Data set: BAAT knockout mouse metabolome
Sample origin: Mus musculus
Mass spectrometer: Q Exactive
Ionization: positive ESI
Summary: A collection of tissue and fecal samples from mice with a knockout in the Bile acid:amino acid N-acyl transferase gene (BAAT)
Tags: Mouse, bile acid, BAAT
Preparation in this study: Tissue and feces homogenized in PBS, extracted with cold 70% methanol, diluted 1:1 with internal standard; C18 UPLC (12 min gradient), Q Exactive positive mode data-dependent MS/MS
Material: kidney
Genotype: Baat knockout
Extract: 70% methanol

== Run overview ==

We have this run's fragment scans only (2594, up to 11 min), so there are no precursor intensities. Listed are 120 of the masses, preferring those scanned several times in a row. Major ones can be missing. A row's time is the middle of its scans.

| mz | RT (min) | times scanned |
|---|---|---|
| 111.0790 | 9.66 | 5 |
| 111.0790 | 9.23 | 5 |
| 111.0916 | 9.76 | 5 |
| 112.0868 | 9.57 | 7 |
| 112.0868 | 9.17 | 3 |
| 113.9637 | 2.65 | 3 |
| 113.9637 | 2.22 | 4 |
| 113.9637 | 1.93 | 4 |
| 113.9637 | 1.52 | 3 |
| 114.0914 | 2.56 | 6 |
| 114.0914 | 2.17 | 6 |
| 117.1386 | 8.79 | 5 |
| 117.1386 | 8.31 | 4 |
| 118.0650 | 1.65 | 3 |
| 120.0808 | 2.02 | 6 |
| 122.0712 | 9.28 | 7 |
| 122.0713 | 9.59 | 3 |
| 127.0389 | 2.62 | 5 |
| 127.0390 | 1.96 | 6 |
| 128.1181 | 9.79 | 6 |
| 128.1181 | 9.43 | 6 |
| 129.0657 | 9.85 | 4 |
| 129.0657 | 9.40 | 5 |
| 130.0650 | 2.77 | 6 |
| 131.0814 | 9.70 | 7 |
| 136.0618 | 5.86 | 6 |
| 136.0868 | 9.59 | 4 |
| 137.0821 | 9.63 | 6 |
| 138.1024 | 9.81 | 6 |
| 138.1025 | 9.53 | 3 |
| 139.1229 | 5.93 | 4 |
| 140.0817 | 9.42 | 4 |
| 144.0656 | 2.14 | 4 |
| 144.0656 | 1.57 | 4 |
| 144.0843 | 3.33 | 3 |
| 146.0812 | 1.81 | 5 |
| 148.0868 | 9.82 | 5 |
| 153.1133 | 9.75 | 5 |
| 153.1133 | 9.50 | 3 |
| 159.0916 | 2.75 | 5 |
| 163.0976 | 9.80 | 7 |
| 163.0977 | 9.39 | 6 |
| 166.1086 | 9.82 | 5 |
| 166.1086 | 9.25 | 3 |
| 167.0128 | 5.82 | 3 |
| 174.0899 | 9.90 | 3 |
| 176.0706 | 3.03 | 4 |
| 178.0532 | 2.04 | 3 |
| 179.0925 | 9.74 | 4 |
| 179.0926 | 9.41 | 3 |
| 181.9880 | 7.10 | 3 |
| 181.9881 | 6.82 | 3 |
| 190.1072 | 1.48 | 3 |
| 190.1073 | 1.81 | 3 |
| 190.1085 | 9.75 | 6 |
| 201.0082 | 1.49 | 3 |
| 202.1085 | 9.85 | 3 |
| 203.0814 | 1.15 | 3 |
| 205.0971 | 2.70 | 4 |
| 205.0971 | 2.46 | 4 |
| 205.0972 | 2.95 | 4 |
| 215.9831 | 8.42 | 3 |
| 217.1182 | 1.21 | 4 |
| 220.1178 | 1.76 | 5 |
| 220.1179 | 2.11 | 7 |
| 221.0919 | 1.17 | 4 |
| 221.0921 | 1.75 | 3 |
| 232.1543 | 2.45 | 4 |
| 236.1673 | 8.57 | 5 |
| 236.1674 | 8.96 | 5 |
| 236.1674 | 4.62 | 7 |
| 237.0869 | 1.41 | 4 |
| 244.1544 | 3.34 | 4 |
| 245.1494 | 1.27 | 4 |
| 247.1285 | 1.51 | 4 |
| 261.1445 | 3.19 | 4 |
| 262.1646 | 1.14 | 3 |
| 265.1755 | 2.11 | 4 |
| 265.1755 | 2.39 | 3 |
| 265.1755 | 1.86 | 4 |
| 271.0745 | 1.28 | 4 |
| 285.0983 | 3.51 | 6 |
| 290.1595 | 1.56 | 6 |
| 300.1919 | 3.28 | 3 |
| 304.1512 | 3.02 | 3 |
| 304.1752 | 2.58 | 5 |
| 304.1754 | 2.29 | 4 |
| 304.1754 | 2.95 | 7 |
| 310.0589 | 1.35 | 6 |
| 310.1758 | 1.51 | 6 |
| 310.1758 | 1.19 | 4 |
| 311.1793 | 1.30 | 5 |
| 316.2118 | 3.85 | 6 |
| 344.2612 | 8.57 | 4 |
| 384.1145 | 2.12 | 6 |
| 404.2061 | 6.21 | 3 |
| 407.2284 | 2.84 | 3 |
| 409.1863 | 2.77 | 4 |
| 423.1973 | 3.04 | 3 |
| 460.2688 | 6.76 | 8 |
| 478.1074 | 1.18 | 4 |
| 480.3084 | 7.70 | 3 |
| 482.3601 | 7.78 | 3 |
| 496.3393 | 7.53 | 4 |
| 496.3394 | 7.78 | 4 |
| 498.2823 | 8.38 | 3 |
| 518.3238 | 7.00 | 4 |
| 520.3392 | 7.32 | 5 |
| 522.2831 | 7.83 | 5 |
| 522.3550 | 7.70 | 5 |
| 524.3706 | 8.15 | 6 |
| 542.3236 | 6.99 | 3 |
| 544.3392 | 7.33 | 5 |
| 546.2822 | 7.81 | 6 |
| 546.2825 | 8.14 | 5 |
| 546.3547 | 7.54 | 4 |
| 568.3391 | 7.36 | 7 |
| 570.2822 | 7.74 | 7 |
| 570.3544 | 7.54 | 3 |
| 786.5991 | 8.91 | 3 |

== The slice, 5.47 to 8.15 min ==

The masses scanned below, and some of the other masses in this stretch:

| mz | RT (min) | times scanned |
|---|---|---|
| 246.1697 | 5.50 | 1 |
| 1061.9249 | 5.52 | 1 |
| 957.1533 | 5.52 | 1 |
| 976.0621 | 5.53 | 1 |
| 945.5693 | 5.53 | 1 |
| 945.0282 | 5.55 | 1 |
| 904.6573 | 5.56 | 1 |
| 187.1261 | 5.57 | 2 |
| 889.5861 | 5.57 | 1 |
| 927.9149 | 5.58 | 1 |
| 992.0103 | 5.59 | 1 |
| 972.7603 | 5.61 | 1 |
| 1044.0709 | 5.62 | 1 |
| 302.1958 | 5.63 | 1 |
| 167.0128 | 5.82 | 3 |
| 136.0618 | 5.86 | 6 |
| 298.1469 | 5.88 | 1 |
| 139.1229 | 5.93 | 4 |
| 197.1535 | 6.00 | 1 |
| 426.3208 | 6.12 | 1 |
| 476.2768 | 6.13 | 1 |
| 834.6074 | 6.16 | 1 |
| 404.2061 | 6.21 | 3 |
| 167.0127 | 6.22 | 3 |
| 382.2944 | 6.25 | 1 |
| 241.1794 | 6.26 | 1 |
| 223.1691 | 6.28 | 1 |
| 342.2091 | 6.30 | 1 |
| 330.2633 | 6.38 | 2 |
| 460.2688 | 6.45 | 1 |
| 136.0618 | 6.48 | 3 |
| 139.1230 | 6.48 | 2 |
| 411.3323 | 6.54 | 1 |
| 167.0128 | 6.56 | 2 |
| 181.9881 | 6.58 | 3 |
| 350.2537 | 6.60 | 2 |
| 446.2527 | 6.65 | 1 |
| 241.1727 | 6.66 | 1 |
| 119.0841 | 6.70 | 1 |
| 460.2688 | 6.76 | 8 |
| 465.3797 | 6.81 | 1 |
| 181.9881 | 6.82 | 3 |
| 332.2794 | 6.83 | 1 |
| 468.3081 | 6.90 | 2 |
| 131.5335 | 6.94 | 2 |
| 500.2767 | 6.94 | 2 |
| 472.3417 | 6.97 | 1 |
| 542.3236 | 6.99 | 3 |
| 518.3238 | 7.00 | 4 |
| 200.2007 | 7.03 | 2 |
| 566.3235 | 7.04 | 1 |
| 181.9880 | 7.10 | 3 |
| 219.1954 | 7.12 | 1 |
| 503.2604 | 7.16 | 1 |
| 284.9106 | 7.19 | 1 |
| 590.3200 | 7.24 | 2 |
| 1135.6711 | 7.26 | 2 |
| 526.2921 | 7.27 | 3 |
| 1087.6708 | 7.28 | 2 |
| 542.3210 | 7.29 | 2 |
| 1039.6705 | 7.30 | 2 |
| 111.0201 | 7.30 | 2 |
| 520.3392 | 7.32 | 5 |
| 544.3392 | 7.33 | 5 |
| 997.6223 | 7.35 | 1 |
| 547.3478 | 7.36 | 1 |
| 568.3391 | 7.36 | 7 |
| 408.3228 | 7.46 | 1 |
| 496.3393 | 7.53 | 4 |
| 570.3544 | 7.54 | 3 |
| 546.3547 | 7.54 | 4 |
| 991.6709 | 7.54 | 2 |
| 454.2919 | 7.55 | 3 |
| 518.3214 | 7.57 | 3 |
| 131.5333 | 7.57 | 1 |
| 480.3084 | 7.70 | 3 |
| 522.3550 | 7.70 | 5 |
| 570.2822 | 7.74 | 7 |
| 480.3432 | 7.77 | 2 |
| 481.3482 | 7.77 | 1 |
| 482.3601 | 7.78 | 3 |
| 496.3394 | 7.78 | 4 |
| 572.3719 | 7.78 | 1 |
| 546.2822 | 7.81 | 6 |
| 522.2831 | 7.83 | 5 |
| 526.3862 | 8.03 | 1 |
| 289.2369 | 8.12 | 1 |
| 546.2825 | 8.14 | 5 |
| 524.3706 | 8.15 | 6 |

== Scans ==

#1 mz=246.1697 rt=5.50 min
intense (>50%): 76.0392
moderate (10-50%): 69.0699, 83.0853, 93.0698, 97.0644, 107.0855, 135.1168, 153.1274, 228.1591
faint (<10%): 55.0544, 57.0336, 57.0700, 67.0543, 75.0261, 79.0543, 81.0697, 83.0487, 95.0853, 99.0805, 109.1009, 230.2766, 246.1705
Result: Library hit: 3-hydroxydecanoyl glycine; C12H23NO4; [M+H]+; N(CC(=O)O)C(=O)CC(O)CCCCCCC. No standard was run, so an isomer is possible.
Assigned peaks: m/z 55.0544 C4H7+ | m/z 57.0336 C3H5O+ | m/z 57.0700 C4H9+ | m/z 67.0543 C5H7+ | m/z 69.0699 C5H9+ | m/z 76.0392 C2H6NO2+ | m/z 79.0543 C6H7+ | m/z 81.0697 C6H9+ | m/z 83.0487 C5H7O+ | m/z 83.0853 C6H11+ | m/z 93.0698 C7H9+ | m/z 95.0853 C7H11+ | m/z 97.0644 C6H9O+ | m/z 107.0855 C8H11+ | m/z 109.1009 C8H13+ | m/z 135.1168 C10H15+ | m/z 153.1274 C10H17O+ | m/z 228.1591 C12H22NO3+ | m/z 246.1705 precursor

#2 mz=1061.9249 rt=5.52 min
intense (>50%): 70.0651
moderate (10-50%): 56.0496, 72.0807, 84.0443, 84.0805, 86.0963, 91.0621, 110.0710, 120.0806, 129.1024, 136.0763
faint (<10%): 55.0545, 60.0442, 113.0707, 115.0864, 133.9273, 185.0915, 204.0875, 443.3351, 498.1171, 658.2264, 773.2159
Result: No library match. Formula: undetermined. Low-mass fragments fit 129.1024 C6H13N2O+, 120.0806 C8H10N+, 115.0864 C5H11N2O+, 113.0707 C5H9N2O+, 110.0710 C5H8N3+, 86.0963 C5H12N+, 84.0805 C5H10N+, 84.0443 C4H6NO+, 72.0807 C4H10N+, 70.0651 C4H8N+, 60.0442 C2H6NO+, 56.0496 C3H6N+, 55.0545 C4H7+.

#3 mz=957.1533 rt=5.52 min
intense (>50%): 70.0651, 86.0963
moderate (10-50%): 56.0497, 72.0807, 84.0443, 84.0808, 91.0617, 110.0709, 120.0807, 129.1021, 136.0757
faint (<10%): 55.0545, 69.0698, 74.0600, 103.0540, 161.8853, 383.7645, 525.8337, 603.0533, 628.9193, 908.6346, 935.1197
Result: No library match. Formula: undetermined. Low-mass fragments fit 136.0757 C8H10NO+, 129.1021 C6H13N2O+, 120.0807 C8H10N+, 110.0709 C5H8N3+, 103.0540 C8H7+, 86.0963 C5H12N+, 84.0808 C5H10N+, 84.0443 C4H6NO+, 74.0600 C3H8NO+, 72.0807 C4H10N+, 70.0651 C4H8N+, 69.0698 C5H9+, 56.0497 C3H6N+, 55.0545 C4H7+.

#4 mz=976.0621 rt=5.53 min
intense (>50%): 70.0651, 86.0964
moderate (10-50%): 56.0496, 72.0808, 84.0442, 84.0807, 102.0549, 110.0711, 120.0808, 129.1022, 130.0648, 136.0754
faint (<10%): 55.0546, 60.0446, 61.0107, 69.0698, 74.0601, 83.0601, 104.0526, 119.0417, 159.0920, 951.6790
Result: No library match. Formula: undetermined. Low-mass fragments fit 159.0920 C10H11N2+, 136.0754 C8H10NO+, 130.0648 C9H8N+, 129.1022 C6H13N2O+, 120.0808 C8H10N+, 110.0711 C5H8N3+, 102.0549 C4H8NO2+, 86.0964 C5H12N+, 84.0807 C5H10N+, 84.0442 C4H6NO+, 83.0601 C4H7N2+, 74.0601 C3H8NO+, 72.0808 C4H10N+, 70.0651 C4H8N+, 69.0698 C5H9+, 60.0446 C2H6NO+, 56.0496 C3H6N+, 55.0546 C4H7+.

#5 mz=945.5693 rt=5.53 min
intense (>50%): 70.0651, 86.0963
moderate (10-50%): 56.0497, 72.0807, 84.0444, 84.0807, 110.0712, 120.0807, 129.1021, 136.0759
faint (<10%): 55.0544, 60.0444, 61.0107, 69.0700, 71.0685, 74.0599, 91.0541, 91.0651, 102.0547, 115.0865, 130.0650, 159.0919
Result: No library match. Formula: undetermined. Low-mass fragments fit 159.0919 C10H11N2+, 136.0759 C8H10NO+, 130.0650 C9H8N+, 129.1021 C6H13N2O+, 120.0807 C8H10N+, 115.0865 C5H11N2O+, 110.0712 C5H8N3+, 102.0547 C4H8NO2+, 91.0541 C7H7+, 86.0963 C5H12N+, 84.0807 C5H10N+, 84.0444 C4H6NO+, 74.0599 C3H8NO+, 72.0807 C4H10N+, 70.0651 C4H8N+, 69.0700 C5H9+, 60.0444 C2H6NO+, 56.0497 C3H6N+, 55.0544 C4H7+.

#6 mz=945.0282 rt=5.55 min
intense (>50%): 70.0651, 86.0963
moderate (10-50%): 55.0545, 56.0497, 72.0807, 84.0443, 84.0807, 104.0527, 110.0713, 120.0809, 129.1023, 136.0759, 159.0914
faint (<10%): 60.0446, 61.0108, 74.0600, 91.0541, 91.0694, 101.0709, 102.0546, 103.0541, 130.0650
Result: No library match. Formula: undetermined. Low-mass fragments fit 159.0914 C10H11N2+, 136.0759 C8H10NO+, 130.0650 C9H8N+, 129.1023 C6H13N2O+, 120.0809 C8H10N+, 110.0713 C5H8N3+, 103.0541 C8H7+, 102.0546 C4H8NO2+, 101.0709 C4H9N2O+, 91.0541 C7H7+, 86.0963 C5H12N+, 84.0807 C5H10N+, 84.0443 C4H6NO+, 74.0600 C3H8NO+, 72.0807 C4H10N+, 70.0651 C4H8N+, 60.0446 C2H6NO+, 56.0497 C3H6N+, 55.0545 C4H7+.

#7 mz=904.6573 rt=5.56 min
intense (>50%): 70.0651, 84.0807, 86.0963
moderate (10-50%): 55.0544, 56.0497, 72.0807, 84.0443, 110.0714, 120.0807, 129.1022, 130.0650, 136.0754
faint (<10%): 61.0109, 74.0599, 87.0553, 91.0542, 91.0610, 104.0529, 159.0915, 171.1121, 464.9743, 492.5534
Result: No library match. Formula: undetermined. Low-mass fragments fit 159.0915 C10H11N2+, 136.0754 C8H10NO+, 130.0650 C9H8N+, 129.1022 C6H13N2O+, 120.0807 C8H10N+, 110.0714 C5H8N3+, 91.0542 C7H7+, 87.0553 C3H7N2O+, 86.0963 C5H12N+, 84.0807 C5H10N+, 84.0443 C4H6NO+, 74.0599 C3H8NO+, 72.0807 C4H10N+, 70.0651 C4H8N+, 56.0497 C3H6N+, 55.0544 C4H7+.

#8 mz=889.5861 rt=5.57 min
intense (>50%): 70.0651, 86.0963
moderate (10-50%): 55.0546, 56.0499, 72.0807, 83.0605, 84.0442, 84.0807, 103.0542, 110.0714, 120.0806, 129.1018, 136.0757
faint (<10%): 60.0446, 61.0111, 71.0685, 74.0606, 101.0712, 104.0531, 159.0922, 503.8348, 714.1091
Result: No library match. Formula: undetermined. Low-mass fragments fit 136.0757 C8H10NO+, 129.1018 C6H13N2O+, 120.0806 C8H10N+, 110.0714 C5H8N3+, 103.0542 C8H7+, 101.0712 C4H9N2O+, 86.0963 C5H12N+, 84.0807 C5H10N+, 84.0442 C4H6NO+, 83.0605 C4H7N2+, 74.0606 C3H8NO+, 72.0807 C4H10N+, 70.0651 C4H8N+, 60.0446 C2H6NO+, 56.0499 C3H6N+, 55.0546 C4H7+.

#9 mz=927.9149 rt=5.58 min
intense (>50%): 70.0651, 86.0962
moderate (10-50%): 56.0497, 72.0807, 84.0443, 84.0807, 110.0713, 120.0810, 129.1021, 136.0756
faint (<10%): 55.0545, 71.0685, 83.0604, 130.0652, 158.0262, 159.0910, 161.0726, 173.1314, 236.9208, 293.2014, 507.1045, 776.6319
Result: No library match. Formula: undetermined. Low-mass fragments fit 159.0910 C10H11N2+, 136.0756 C8H10NO+, 130.0652 C9H8N+, 129.1021 C6H13N2O+, 120.0810 C8H10N+, 110.0713 C5H8N3+, 86.0962 C5H12N+, 84.0807 C5H10N+, 84.0443 C4H6NO+, 83.0604 C4H7N2+, 72.0807 C4H10N+, 70.0651 C4H8N+, 56.0497 C3H6N+, 55.0545 C4H7+.

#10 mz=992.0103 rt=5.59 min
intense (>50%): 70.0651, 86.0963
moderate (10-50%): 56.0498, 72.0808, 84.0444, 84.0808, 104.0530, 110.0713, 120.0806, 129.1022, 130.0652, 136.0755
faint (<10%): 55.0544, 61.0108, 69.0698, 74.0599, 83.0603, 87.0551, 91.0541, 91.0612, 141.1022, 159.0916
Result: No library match. Formula: undetermined. Low-mass fragments fit 159.0916 C10H11N2+, 141.1022 C7H13N2O+, 136.0755 C8H10NO+, 130.0652 C9H8N+, 129.1022 C6H13N2O+, 120.0806 C8H10N+, 110.0713 C5H8N3+, 91.0541 C7H7+, 87.0551 C3H7N2O+, 86.0963 C5H12N+, 84.0808 C5H10N+, 84.0444 C4H6NO+, 83.0603 C4H7N2+, 74.0599 C3H8NO+, 72.0808 C4H10N+, 70.0651 C4H8N+, 69.0698 C5H9+, 56.0498 C3H6N+, 55.0544 C4H7+.

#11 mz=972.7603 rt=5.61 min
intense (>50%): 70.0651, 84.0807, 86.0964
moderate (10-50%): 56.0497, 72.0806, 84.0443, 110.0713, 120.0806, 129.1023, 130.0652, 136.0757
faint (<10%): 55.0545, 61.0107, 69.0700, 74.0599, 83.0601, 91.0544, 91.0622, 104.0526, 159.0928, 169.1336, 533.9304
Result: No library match. Formula: undetermined. Low-mass fragments fit 169.1336 C9H17N2O+, 136.0757 C8H10NO+, 130.0652 C9H8N+, 129.1023 C6H13N2O+, 120.0806 C8H10N+, 110.0713 C5H8N3+, 91.0544 C7H7+, 86.0964 C5H12N+, 84.0807 C5H10N+, 84.0443 C4H6NO+, 83.0601 C4H7N2+, 74.0599 C3H8NO+, 72.0806 C4H10N+, 70.0651 C4H8N+, 69.0700 C5H9+, 56.0497 C3H6N+, 55.0545 C4H7+.

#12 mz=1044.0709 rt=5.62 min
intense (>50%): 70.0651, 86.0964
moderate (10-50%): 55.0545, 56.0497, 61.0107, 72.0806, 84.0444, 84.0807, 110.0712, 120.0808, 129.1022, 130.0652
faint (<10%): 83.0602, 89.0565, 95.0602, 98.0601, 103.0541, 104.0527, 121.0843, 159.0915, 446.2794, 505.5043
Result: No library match. Formula: undetermined. Low-mass fragments fit 159.0915 C10H11N2+, 130.0652 C9H8N+, 129.1022 C6H13N2O+, 120.0808 C8H10N+, 110.0712 C5H8N3+, 103.0541 C8H7+, 98.0601 C5H8NO+, 95.0602 C5H7N2+, 86.0964 C5H12N+, 84.0807 C5H10N+, 84.0444 C4H6NO+, 83.0602 C4H7N2+, 72.0806 C4H10N+, 70.0651 C4H8N+, 56.0497 C3H6N+, 55.0545 C4H7+.

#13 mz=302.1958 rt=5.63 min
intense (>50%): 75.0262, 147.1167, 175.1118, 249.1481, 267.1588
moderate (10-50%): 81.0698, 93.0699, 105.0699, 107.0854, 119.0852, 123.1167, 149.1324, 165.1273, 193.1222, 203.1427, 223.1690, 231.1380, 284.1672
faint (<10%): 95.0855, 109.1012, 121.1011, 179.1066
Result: Likely formula C15H24O5 ([M+NH4]+, ion C15H28NO5+). (p = 0.96).
Assigned peaks: m/z 81.0698 C6H9+ | m/z 93.0699 C7H9+ | m/z 95.0855 C7H11+ | m/z 105.0699 C8H9+ | m/z 107.0854 C8H11+ | m/z 109.1012 C8H13+ | m/z 119.0852 C9H11+ | m/z 121.1011 C9H13+ | m/z 123.1167 C9H15+ | m/z 147.1167 C11H15+ | m/z 149.1324 C11H17+ | m/z 165.1273 C11H17O+ | m/z 175.1118 C12H15O+ | m/z 193.1222 C12H17O2+ | m/z 203.1427 C14H19O+ | m/z 223.1690 C14H23O2+ | m/z 231.1380 C15H19O2+ | m/z 249.1481 C15H21O3+ | m/z 267.1588 C15H23O4+

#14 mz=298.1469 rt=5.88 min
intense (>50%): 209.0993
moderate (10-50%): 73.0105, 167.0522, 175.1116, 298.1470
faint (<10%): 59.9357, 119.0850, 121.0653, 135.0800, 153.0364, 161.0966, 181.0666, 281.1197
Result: Tentative composition C15H24NO3S+. (p = 0.86).
Assigned peaks: m/z 73.0105 C3H5S+ | m/z 119.0850 C9H11+ | m/z 121.0653 C8H9O+ | m/z 135.0800 C9H11O+ | m/z 153.0364 C8H9OS+ | m/z 161.0966 C11H13O+ | m/z 167.0522 C9H11OS+ | m/z 175.1116 C12H15O+ | m/z 209.0993 C12H17OS+ | m/z 281.1197 C15H21O3S+ | m/z 298.1470 precursor

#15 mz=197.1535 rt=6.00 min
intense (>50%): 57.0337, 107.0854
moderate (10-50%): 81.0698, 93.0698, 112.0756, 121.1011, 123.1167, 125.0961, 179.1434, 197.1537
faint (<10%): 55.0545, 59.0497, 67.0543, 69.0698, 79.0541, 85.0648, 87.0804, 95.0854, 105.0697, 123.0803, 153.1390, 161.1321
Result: Ion formula C12H21O2+; adduct and structure open. (p = 0.99).
Assigned peaks: m/z 55.0545 C4H7+ | m/z 57.0337 C3H5O+ | m/z 67.0543 C5H7+ | m/z 69.0698 C5H9+ | m/z 79.0541 C6H7+ | m/z 81.0698 C6H9+ | m/z 87.0804 C5H11O+ | m/z 93.0698 C7H9+ | m/z 105.0697 C8H9+ | m/z 107.0854 C8H11+ | m/z 121.1011 C9H13+ | m/z 123.1167 C9H15+ | m/z 125.0961 C8H13O+ | m/z 161.1321 C12H17+ | m/z 179.1434 C12H19O+ | m/z 197.1537 precursor

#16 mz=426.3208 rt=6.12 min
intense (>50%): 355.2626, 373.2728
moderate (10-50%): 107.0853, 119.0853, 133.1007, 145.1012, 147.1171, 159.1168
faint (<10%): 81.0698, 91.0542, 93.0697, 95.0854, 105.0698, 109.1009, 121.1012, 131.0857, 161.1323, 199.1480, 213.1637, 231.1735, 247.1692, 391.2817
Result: [M+NH4]+, C24H40O5, CC(CCC(=O)O)C1CCC2C3C(O)CC4CC(O)CCC4(C)C3CC(O)C12C, cholic acid [level 2]. Compound class: Lipids and lipid-like molecules > Steroids and steroid derivatives.
Assigned peaks: m/z 81.0698 C6H9+ | m/z 91.0542 C7H7+ | m/z 93.0697 C7H9+ | m/z 95.0854 C7H11+ | m/z 105.0698 C8H9+ | m/z 107.0853 C8H11+ | m/z 109.1009 C8H13+ | m/z 119.0853 C9H11+ | m/z 121.1012 C9H13+ | m/z 131.0857 C10H11+ | m/z 133.1007 C10H13+ | m/z 145.1012 C11H13+ | m/z 147.1171 C11H15+ | m/z 159.1168 C12H15+ | m/z 161.1323 C12H17+ | m/z 199.1480 C15H19+ | m/z 213.1637 C16H21+ | m/z 355.2626 C24H35O2+ | m/z 373.2728 C24H37O3+

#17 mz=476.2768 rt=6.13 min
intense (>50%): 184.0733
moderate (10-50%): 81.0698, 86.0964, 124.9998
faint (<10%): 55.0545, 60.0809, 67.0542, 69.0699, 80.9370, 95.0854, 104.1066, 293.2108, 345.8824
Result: LPC 15:3, C23H42NO7P, [M+H]+; lysophosphatidylcholine by its class-specific fragments.
Assigned peaks: m/z 60.0809 C3H10N+ | m/z 69.0699 C5H9+ | m/z 81.0698 C6H9+ | m/z 86.0964 C5H12N+ | m/z 104.1066 C5H14NO+ | m/z 124.9998 C2H6O4P+ | m/z 184.0733 C5H15NO4P+ | m/z 293.2108 C18H29O3+

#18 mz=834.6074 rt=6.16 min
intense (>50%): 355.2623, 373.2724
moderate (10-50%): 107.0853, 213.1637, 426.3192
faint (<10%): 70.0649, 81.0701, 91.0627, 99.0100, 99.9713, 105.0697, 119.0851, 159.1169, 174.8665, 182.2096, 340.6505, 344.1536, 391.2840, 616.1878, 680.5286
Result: Elutes with scan 16, and the two masses fit one molecule, C24H40O5, as [M+NH4]+ there and [2M+NH4]+ here. That would make the ion C48H84NO10+.
Assigned peaks: m/z 81.0701 C6H9+ | m/z 105.0697 C8H9+ | m/z 107.0853 C8H11+ | m/z 119.0851 C9H11+ | m/z 159.1169 C12H15+ | m/z 213.1637 C16H21+ | m/z 344.1536 C12H26NO10+ | m/z 355.2623 C24H35O2+ | m/z 373.2724 C24H37O3+ | m/z 391.2840 C24H39O4+ | m/z 680.5286 C36H74NO10+

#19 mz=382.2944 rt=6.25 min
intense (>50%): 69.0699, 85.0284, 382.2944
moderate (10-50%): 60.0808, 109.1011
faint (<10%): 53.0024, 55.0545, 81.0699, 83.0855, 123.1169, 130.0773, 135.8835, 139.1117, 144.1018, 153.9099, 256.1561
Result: Ion formula C22H40NO4+; adduct and structure open. (p = 1.00).
Assigned peaks: m/z 53.0024 C3HO+ | m/z 55.0545 C4H7+ | m/z 60.0808 C3H10N+ | m/z 69.0699 C5H9+ | m/z 81.0699 C6H9+ | m/z 83.0855 C6H11+ | m/z 85.0284 C4H5O2+ | m/z 109.1011 C8H13+ | m/z 123.1169 C9H15+ | m/z 139.1117 C9H15O+ | m/z 144.1018 C7H14NO2+ | m/z 382.2944 precursor

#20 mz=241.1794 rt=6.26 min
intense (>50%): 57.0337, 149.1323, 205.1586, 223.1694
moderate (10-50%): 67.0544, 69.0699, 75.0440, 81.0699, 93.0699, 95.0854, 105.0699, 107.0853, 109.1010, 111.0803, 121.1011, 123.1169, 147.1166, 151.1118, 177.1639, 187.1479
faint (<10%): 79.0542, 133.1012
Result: Ion formula C14H25O3+; adduct and structure open. (p = 1.00).
Assigned peaks: m/z 57.0337 C3H5O+ | m/z 67.0544 C5H7+ | m/z 69.0699 C5H9+ | m/z 75.0440 C3H7O2+ | m/z 79.0542 C6H7+ | m/z 81.0699 C6H9+ | m/z 93.0699 C7H9+ | m/z 95.0854 C7H11+ | m/z 105.0699 C8H9+ | m/z 107.0853 C8H11+ | m/z 109.1010 C8H13+ | m/z 111.0803 C7H11O+ | m/z 121.1011 C9H13+ | m/z 123.1169 C9H15+ | m/z 147.1166 C11H15+ | m/z 149.1323 C11H17+ | m/z 151.1118 C10H15O+ | m/z 177.1639 C13H21+ | m/z 187.1479 C14H19+ | m/z 205.1586 C14H21O+ | m/z 223.1694 C14H23O2+

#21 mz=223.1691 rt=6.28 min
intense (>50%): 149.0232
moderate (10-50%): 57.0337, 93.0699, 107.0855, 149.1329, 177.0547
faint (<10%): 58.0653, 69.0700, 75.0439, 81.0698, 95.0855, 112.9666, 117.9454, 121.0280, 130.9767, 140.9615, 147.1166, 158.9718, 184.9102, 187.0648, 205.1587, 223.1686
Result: Ion formula C14H23O2+; adduct and structure open. This scan alone may not settle the call. Some main peaks are unassigned, so the spectrum may be mixed.

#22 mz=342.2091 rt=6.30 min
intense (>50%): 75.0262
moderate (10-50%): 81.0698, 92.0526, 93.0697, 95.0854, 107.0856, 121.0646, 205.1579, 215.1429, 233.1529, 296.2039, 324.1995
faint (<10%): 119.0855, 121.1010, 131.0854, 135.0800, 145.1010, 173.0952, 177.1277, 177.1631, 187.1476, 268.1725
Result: Likely formula C18H31NO3S ([M+H]+, ion C18H32NO3S+). (p = 0.78).
Assigned peaks: m/z 75.0262 C3H7S+ | m/z 81.0698 C6H9+ | m/z 92.0526 C3H10NS+ | m/z 93.0697 C7H9+ | m/z 95.0854 C7H11+ | m/z 107.0856 C8H11+ | m/z 119.0855 C9H11+ | m/z 121.0646 C8H9O+ | m/z 121.1010 C9H13+ | m/z 131.0854 C10H11+ | m/z 135.0800 C9H11O+ | m/z 145.1010 C11H13+ | m/z 173.0952 C12H13O+ | m/z 177.1277 C12H17O+ | m/z 177.1631 C13H21+ | m/z 187.1476 C14H19+ | m/z 205.1579 C14H21O+ | m/z 215.1429 C15H19O+ | m/z 233.1529 C15H21O2+ | m/z 268.1725 C15H26NOS+ | m/z 296.2039 C17H30NOS+ | m/z 324.1995 C18H30NO2S+

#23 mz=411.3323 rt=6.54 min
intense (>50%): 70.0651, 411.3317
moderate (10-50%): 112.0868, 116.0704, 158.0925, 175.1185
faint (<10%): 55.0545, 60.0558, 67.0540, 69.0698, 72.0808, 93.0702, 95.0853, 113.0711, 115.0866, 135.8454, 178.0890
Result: C22H42N4O3, [M+H]+: FA 16:1 amide of arginine or an isomer (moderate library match). The chain is known only by its carbons and double bonds. Class: N-acyl amide.
Assigned peaks: m/z 55.0545 C4H7+ | m/z 67.0540 C5H7+ | m/z 69.0698 C5H9+ | m/z 70.0651 C4H8N+ | m/z 72.0808 C4H10N+ | m/z 93.0702 C7H9+ | m/z 95.0853 C7H11+ | m/z 112.0868 C5H10N3+ | m/z 113.0711 C5H9N2O+ | m/z 115.0866 C5H11N2O+ | m/z 116.0704 C5H10NO2+ | m/z 158.0925 C6H12N3O2+ | m/z 175.1185 C6H15N4O2+ | m/z 411.3317 precursor

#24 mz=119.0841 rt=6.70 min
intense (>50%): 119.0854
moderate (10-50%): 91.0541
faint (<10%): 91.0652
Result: Ion formula C9H11+; adduct and structure open. (p = 0.92).
Assigned peaks: m/z 91.0541 C7H7+ | m/z 119.0854 precursor

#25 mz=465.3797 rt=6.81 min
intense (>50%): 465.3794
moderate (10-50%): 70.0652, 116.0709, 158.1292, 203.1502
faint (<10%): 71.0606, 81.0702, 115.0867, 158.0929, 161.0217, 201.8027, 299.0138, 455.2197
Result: Likely formula C26H48N4O3 ([M+H]+, ion C26H49N4O3+). (p = 0.91). Likely class: Carboxylic acids and derivatives.
Assigned peaks: m/z 70.0652 C4H8N+ | m/z 71.0606 C3H7N2+ | m/z 81.0702 C6H9+ | m/z 115.0867 C5H11N2O+ | m/z 116.0709 C5H10NO2+ | m/z 158.0929 C6H12N3O2+ | m/z 158.1292 C7H16N3O+ | m/z 203.1502 C8H19N4O2+ | m/z 465.3794 precursor

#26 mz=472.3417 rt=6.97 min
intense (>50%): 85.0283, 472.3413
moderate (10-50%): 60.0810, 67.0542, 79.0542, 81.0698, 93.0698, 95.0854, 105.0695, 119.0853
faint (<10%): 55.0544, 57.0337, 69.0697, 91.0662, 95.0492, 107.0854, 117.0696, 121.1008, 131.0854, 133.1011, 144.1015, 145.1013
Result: Ion formula C29H46NO4+; adduct and structure open. (p = 1.00). Likely class: Fatty Acyls.
Assigned peaks: m/z 55.0544 C4H7+ | m/z 57.0337 C3H5O+ | m/z 60.0810 C3H10N+ | m/z 67.0542 C5H7+ | m/z 79.0542 C6H7+ | m/z 81.0698 C6H9+ | m/z 85.0283 C4H5O2+ | m/z 93.0698 C7H9+ | m/z 95.0492 C6H7O+ | m/z 95.0854 C7H11+ | m/z 105.0695 C8H9+ | m/z 107.0854 C8H11+ | m/z 117.0696 C9H9+ | m/z 119.0853 C9H11+ | m/z 121.1008 C9H13+ | m/z 131.0854 C10H11+ | m/z 133.1011 C10H13+ | m/z 144.1015 C7H14NO2+ | m/z 145.1013 C11H13+ | m/z 472.3413 precursor

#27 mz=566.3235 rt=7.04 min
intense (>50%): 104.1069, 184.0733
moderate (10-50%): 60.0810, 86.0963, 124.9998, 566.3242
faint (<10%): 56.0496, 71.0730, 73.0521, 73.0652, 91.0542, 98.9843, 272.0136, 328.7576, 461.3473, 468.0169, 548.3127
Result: Tentative composition C30H49NO7P+. (p = 0.51).
Assigned peaks: m/z 60.0810 C3H10N+ | m/z 86.0963 C5H12N+ | m/z 98.9843 H4O4P+ | m/z 104.1069 C5H14NO+ | m/z 124.9998 C2H6O4P+ | m/z 184.0733 C5H15NO4P+ | m/z 548.3127 C30H47NO6P+ | m/z 566.3242 precursor

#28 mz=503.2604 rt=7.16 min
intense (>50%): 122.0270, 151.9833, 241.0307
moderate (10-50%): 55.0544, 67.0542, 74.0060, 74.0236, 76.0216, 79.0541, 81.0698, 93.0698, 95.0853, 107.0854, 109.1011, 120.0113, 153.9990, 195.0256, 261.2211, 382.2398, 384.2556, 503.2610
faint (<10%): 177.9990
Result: Likely formula C24H42N2O5S2 ([M+H]+, ion C24H43N2O5S2+). (p = 0.93). Likely class: Carboxylic acids and derivatives.
Assigned peaks: m/z 55.0544 C4H7+ | m/z 67.0542 C5H7+ | m/z 74.0060 C2H4NS+ | m/z 74.0236 C2H4NO2+ | m/z 76.0216 C2H6NS+ | m/z 79.0541 C6H7+ | m/z 81.0698 C6H9+ | m/z 93.0698 C7H9+ | m/z 95.0853 C7H11+ | m/z 107.0854 C8H11+ | m/z 109.1011 C8H13+ | m/z 120.0113 C3H6NO2S+ | m/z 122.0270 C3H8NO2S+ | m/z 151.9833 C3H6NO2S2+ | m/z 153.9990 C3H8NO2S2+ | m/z 177.9990 C5H8NO2S2+ | m/z 261.2211 C18H29O+ | m/z 382.2398 C21H36NO3S+ | m/z 384.2556 C21H38NO3S+ | m/z 503.2610 precursor

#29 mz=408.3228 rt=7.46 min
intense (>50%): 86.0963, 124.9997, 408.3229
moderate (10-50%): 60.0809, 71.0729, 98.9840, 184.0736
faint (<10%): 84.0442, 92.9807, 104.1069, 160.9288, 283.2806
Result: Putatively Miltefosine (C21H47NO4P, [M]+): CCCCCCCCCCCCCCCCOP(=O)(O)OCC[N+](C)(C)C The spectrum does not place double bonds or branches. (Organic nitrogen compounds / Organonitrogen compounds).
Assigned peaks: m/z 60.0809 C3H10N+ | m/z 86.0963 C5H12N+ | m/z 98.9840 H4O4P+ | m/z 104.1069 C5H14NO+ | m/z 124.9997 C2H6O4P+ | m/z 184.0736 C5H15NO4P+ | m/z 408.3229 precursor

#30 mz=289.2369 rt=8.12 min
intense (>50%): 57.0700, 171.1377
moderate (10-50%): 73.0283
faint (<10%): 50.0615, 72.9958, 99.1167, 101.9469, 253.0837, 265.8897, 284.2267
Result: Tentatively 2-(2-butoxyethoxy)ethyl 2-ethylhexanoate, CCCCOCCOCCOC(=O)C(CC)CCCC (C16H32O4, [M+H]+). (p = 0.51). Likely class: Fatty Acyls.
Assigned peaks: m/z 57.0700 C4H9+ | m/z 73.0283 C3H5O2+ | m/z 99.1167 C7H15+ | m/z 171.1377 C10H19O2+
Ranked candidates for C16H32O4 [M+H]+: 0.51 2-(2-butoxyethoxy)ethyl 2-ethylhexanoate, CCCCOCCOCCOC(=O)C(CC)CCCC | 0.49 something else

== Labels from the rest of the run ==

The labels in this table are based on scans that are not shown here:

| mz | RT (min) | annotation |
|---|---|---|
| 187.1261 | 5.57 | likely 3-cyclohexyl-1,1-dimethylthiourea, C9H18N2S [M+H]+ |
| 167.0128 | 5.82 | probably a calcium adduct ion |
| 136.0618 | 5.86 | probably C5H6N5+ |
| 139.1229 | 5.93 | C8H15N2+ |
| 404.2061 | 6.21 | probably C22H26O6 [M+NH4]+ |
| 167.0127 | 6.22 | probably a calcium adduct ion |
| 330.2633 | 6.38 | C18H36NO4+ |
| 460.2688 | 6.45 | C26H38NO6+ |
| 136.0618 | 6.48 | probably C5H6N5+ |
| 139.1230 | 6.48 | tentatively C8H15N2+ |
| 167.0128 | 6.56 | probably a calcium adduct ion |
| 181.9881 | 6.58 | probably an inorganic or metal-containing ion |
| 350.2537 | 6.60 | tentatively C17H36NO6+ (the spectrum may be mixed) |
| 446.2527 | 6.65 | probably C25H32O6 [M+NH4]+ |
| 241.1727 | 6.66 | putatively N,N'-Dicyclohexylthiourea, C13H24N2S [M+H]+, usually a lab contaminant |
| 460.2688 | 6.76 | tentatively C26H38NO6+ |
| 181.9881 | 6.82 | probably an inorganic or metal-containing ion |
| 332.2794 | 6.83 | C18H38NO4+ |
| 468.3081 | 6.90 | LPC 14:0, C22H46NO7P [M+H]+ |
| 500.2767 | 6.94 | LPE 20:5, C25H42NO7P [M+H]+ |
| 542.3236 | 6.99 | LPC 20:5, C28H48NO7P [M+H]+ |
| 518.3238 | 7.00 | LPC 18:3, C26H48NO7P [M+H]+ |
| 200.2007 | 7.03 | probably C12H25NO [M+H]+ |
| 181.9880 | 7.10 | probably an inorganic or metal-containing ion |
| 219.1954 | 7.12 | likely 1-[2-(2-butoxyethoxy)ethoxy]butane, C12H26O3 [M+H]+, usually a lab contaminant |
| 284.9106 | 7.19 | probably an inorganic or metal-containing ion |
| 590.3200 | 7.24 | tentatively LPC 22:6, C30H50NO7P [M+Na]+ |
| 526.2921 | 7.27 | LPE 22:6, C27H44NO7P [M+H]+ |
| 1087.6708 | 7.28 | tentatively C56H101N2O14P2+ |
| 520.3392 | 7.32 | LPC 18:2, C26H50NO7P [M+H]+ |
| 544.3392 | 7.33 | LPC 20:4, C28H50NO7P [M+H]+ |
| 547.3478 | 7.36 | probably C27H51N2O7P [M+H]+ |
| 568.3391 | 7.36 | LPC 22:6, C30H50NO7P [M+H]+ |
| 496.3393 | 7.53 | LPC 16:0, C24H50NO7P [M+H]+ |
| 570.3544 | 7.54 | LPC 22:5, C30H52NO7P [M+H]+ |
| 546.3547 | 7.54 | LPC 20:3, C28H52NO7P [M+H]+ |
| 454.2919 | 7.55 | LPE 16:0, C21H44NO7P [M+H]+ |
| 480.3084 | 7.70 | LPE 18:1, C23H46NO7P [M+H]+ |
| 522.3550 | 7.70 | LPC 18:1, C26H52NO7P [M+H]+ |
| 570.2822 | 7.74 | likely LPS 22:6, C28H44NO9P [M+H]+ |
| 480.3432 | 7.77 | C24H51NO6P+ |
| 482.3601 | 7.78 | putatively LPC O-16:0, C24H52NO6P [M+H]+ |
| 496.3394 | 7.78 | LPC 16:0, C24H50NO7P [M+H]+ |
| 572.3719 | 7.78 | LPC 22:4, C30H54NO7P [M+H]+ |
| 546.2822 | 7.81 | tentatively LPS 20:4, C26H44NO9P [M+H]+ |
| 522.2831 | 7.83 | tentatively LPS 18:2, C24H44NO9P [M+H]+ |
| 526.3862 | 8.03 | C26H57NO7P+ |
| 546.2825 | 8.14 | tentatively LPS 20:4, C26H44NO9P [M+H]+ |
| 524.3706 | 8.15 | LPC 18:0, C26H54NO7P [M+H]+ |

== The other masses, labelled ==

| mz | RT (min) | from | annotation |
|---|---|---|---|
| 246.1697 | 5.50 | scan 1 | putatively 3-hydroxydecanoyl glycine, C12H23NO4 [M+H]+ |
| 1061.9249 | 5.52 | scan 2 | unassigned |
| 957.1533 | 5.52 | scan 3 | unassigned |
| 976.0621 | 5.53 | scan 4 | unassigned |
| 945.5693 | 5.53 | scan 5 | unassigned |
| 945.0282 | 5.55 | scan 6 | unassigned |
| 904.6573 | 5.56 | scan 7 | unassigned |
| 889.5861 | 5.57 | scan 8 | unassigned |
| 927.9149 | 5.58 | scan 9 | unassigned |
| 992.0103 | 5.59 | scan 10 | unassigned |
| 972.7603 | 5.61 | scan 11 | unassigned |
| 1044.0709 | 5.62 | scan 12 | unassigned |
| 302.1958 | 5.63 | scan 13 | probably C15H24O5 [M+NH4]+ |
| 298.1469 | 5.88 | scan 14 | tentatively C15H24NO3S+ |
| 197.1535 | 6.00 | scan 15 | C12H21O2+ |
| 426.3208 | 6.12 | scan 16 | putatively cholic acid, C24H40O5 [M+NH4]+ |
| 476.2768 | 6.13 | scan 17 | LPC 15:3, C23H42NO7P [M+H]+ |
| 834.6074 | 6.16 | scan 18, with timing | probably [2M+NH4]+ of the molecule that gives 426.3208 (putatively cholic acid) |
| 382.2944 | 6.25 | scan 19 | C22H40NO4+ |
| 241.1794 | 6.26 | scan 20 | C14H25O3+ |
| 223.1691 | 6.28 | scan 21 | probably C14H23O2+ (the spectrum may be mixed) |
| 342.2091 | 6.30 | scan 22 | probably C18H31NO3S [M+H]+ |
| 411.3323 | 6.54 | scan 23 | tentatively FA 16:1 amide of arginine or an isomer, C22H42N4O3 [M+H]+ |
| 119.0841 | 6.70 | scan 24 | C9H11+ |
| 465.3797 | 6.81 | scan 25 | probably C26H48N4O3 [M+H]+ |
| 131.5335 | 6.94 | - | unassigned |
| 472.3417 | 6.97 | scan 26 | C29H46NO4+ |
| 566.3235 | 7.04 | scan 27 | tentatively C30H49NO7P+ |
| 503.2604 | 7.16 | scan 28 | probably C24H42N2O5S2 [M+H]+ |
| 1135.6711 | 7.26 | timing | probably [2M+H]+ of the molecule that gives 590.3200 (tentatively LPC 22:6) |
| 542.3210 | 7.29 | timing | probably [M+Na]+ of the molecule that gives 520.3392 (LPC 18:2) |
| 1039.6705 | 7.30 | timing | probably [2M+H]+ of the molecule that gives 520.3392 (LPC 18:2) |
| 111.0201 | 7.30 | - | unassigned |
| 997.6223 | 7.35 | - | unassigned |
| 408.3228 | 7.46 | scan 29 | putatively Miltefosine or an isomer, C21H47NO4P [M]+ |
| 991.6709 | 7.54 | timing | probably [2M+H]+ of the molecule that gives 496.3393 (LPC 16:0) |
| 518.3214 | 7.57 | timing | probably [M+Na]+ of the molecule that gives 496.3393 (LPC 16:0) |
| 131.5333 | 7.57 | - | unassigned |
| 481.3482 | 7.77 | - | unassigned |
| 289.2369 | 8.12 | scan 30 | tentatively 2-(2-butoxyethoxy)ethyl 2-ethylhexanoate, C16H32O4 [M+H]+, usually a lab contaminant |

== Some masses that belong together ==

- At 6.12 min, 2 masses probably come from one molecule, putatively cholic acid (C24H40O5): 426.3208 [M+NH4]+ and 834.6074 [2M+NH4]+.
- At 7.24 min, 2 masses probably come from one molecule, tentatively LPC 22:6 (C30H50NO7P): 590.3200 [M+Na]+ and 1135.6711 [2M+H]+.
- At 7.32 min, 3 masses probably come from one molecule, LPC 18:2 (C26H50NO7P): 520.3392 [M+H]+, 542.3210 [M+Na]+ and 1039.6705 [2M+H]+.
- At 7.53 min, 3 masses probably come from one molecule, LPC 16:0 (C24H50NO7P): 496.3393 [M+H]+, 518.3214 [M+Na]+ and 991.6709 [2M+H]+.